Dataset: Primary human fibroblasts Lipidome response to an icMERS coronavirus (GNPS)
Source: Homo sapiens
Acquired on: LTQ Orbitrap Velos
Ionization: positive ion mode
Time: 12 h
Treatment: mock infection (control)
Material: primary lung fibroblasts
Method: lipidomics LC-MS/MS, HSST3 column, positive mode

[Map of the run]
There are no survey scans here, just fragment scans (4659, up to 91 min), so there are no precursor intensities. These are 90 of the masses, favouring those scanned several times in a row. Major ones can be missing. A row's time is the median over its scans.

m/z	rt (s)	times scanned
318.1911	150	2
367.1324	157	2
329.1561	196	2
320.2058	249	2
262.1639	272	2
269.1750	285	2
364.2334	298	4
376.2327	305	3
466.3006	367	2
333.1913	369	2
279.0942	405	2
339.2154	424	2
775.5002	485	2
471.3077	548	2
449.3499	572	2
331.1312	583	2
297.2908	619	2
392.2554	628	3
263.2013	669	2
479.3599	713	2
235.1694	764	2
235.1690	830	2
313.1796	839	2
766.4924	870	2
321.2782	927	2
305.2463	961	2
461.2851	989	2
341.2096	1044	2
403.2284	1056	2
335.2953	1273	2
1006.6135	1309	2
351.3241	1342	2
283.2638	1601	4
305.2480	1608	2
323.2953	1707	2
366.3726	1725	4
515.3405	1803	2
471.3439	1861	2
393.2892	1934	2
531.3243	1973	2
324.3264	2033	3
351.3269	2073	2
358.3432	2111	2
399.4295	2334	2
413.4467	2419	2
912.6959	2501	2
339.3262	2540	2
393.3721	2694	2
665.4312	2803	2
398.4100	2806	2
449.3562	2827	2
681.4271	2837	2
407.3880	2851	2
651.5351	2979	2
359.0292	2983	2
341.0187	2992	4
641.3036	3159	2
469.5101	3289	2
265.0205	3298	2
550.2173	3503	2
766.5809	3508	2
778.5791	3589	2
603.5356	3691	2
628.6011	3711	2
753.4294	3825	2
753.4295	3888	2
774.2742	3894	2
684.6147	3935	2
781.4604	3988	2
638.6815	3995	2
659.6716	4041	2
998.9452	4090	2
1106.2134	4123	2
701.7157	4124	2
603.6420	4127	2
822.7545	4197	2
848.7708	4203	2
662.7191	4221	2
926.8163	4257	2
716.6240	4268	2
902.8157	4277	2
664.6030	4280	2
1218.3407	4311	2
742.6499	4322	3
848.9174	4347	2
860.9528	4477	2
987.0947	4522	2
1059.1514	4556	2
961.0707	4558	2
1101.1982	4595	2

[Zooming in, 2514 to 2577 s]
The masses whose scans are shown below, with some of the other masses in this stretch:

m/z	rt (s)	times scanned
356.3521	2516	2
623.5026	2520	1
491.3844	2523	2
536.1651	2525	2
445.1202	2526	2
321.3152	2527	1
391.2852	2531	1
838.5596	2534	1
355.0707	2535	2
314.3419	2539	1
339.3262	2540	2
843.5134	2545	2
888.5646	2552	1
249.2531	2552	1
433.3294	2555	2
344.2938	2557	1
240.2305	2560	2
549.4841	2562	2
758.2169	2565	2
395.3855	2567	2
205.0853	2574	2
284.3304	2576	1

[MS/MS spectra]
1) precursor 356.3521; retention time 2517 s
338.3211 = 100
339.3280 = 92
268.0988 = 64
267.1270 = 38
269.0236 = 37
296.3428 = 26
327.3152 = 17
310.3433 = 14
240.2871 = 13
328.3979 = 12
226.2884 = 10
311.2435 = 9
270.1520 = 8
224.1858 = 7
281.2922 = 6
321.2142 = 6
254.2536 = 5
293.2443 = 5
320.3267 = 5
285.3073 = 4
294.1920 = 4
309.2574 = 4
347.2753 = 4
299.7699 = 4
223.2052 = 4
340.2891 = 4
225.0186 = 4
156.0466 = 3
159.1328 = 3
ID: Composition C22H46NO2+; not identified further.

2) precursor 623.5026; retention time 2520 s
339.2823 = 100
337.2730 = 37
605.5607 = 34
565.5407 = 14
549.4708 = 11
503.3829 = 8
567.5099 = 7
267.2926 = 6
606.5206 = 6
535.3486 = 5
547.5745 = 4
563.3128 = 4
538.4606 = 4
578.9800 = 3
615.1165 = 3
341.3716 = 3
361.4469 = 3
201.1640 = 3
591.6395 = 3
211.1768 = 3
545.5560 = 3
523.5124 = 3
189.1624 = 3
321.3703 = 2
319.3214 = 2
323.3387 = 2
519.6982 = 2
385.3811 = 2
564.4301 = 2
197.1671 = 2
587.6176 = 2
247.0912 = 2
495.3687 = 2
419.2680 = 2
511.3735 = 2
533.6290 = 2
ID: Tentative composition C41H67O4+. Some main peaks are unassigned, so the spectrum may be mixed.

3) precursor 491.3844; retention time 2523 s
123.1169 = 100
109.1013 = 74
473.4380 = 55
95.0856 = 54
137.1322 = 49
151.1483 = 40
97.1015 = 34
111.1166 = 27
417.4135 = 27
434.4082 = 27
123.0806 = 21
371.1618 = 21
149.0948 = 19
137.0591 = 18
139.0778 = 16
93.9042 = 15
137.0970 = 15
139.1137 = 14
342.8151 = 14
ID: Small ions: 151.1483 C11H19+, 137.1322 C10H17+, 123.1169 C9H15+, 109.1013 C8H13+, 95.0856 C7H11+.

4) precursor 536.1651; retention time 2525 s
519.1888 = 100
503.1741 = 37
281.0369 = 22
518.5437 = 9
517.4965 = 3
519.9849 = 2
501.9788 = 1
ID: Likely siloxane background ion. This scan alone may not settle the call.

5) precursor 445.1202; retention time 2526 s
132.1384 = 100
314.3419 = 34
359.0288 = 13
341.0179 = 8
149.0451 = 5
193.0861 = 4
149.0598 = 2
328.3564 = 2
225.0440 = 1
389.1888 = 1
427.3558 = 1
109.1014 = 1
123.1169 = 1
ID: Likely siloxane background ion.

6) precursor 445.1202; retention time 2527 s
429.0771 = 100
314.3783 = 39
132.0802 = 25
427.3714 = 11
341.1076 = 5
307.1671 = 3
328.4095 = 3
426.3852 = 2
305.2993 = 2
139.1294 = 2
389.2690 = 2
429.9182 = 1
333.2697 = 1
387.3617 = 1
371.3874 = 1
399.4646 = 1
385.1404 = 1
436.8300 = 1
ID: Likely siloxane background ion. This scan alone may not settle the call.

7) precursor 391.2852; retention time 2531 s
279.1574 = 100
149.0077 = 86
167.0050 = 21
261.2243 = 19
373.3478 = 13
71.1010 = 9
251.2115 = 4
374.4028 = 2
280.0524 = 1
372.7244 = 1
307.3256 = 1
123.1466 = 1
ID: Composition C24H39O4+; not identified further. This scan alone may not settle the call. Some main peaks are unassigned, so the spectrum may be mixed.

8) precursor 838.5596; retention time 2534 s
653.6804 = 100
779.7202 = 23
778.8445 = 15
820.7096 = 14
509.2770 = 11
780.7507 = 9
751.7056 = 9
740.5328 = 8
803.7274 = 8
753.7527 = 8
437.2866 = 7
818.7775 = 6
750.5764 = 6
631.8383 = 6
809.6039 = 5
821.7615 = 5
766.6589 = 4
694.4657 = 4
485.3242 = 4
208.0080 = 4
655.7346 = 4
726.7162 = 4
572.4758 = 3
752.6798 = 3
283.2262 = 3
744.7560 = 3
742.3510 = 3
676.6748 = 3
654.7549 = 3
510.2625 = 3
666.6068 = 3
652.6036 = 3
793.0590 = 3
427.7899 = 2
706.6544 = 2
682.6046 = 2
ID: Tentative composition C46H81NO10P+. Some main peaks are unassigned, so the spectrum may be mixed.

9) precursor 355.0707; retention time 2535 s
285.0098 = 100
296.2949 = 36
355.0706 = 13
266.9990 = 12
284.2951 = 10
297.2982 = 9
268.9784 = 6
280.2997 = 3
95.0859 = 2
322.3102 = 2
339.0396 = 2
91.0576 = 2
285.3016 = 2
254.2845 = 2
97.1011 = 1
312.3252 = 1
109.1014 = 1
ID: Likely siloxane background ion.

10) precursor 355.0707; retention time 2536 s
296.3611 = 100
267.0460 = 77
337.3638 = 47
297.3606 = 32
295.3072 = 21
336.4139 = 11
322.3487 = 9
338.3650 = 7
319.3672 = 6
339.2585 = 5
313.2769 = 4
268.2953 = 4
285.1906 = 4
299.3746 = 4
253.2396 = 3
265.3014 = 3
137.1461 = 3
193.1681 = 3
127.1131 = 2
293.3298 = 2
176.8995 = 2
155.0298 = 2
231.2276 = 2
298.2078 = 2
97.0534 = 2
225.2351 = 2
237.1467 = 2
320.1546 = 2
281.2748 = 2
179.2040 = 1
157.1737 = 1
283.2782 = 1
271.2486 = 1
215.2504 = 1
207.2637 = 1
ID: Likely siloxane background ion. This scan alone may not settle the call.

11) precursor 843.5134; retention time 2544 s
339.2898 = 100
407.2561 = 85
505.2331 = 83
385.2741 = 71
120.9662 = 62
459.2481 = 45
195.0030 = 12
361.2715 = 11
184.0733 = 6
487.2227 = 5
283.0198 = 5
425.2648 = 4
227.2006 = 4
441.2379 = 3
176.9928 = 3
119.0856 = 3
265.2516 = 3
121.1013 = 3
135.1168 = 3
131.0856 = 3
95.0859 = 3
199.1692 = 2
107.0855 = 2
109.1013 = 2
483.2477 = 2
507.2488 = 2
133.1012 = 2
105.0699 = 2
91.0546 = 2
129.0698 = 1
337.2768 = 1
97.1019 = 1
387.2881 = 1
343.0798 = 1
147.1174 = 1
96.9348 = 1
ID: Ion C46H77NaO10P+, likely [M+Na]+ of C46H77O10P; structure open.

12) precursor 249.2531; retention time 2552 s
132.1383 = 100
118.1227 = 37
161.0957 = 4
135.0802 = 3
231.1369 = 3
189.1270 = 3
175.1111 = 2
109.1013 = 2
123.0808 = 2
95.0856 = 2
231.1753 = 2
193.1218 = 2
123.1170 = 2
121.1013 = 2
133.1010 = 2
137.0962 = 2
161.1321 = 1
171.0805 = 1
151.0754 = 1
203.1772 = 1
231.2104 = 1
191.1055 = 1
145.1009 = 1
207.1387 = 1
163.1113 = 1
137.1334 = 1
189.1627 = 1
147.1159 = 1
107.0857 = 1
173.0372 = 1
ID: Small ions: 132.1383 C7H18NO+, 118.1227 C6H16NO+.

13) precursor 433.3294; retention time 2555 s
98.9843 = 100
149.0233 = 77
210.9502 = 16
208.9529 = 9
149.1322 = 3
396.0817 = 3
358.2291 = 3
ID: Tentative composition C27H45O4+. This scan alone may not settle the call. Some main peaks are unassigned, so the spectrum may be mixed.

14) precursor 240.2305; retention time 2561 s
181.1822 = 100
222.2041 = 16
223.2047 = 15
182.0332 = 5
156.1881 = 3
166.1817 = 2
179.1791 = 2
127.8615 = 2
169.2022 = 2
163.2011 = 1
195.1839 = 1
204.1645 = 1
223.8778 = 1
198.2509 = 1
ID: Neutral losses: NH3 to 223.2047. Tentative composition C15H30NO+. This scan alone may not settle the call.

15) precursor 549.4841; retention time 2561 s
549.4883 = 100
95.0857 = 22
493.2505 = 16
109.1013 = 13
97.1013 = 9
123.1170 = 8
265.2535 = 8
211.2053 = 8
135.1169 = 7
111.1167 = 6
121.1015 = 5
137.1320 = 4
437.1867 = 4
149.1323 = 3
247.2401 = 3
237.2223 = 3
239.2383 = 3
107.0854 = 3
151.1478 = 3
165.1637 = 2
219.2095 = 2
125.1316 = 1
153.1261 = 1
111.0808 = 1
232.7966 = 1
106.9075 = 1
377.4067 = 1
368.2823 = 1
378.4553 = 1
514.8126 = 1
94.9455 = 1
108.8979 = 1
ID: Ion C35H65O4+, likely [M+H-H2O]+ of C35H66O5; structure open.

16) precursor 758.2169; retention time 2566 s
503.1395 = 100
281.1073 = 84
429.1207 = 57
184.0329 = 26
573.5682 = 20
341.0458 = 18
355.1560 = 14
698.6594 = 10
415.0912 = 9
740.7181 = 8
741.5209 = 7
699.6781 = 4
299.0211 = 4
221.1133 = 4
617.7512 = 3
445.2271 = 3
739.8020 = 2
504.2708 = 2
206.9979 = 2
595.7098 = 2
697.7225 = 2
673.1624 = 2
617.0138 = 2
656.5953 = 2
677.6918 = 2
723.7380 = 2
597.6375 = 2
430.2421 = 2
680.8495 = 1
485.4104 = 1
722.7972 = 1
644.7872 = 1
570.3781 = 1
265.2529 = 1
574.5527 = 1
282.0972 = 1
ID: Likely siloxane background ion. This scan alone may not settle the call.

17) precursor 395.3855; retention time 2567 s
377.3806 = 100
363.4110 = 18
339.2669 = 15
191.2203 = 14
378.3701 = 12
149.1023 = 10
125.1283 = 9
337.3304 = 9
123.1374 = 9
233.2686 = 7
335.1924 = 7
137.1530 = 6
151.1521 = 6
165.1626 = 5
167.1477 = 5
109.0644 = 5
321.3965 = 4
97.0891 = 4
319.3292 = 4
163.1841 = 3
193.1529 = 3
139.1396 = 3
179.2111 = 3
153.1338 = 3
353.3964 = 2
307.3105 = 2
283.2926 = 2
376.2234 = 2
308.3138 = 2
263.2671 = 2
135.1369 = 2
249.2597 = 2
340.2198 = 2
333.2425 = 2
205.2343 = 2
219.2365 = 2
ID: Ion C26H51O2+, likely [M+H]+ of C26H50O2; structure open. This scan alone may not settle the call.

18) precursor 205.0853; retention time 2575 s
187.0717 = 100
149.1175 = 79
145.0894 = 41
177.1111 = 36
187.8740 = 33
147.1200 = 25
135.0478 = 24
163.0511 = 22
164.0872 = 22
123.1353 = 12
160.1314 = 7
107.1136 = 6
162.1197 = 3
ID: Tentative composition C12H13O3+. This scan alone may not settle the call. Some main peaks are unassigned, so the spectrum may be mixed.

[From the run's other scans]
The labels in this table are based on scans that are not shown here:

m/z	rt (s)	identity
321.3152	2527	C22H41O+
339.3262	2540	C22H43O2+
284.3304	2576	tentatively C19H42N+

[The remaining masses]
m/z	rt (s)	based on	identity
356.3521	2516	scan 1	probably C22H46NO2+
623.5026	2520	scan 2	tentatively C41H67O4+ (the spectrum may be mixed)
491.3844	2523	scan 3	unknown
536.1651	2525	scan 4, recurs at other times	probably a siloxane background ion (perhaps background, or a peak's tail)
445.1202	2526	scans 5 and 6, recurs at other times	probably a siloxane background ion (perhaps background, or a peak's tail)
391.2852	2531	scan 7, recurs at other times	probably C24H39O4+ (the spectrum may be mixed) (perhaps background, or a peak's tail)
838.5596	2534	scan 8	tentatively C46H81NO10P+ (the spectrum may be mixed)
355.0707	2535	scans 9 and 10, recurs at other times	probably a siloxane background ion (perhaps background, or a peak's tail)
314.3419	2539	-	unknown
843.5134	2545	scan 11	probably C46H77O10P [M+Na]+
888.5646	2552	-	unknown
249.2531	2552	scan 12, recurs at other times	unknown (perhaps background, or a peak's tail)
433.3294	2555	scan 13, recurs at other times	tentatively C27H45O4+ (the spectrum may be mixed) (perhaps background, or a peak's tail)
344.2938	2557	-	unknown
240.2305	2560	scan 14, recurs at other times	tentatively C15H30NO+ (perhaps background, or a peak's tail)
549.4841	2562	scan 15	probably C35H66O5 [M+H-H2O]+
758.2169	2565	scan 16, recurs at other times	probably a siloxane background ion (perhaps background, or a peak's tail)
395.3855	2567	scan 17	probably C26H50O2 [M+H]+
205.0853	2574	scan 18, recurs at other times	tentatively C12H13O3+ (the spectrum may be mixed) (perhaps background, or a peak's tail)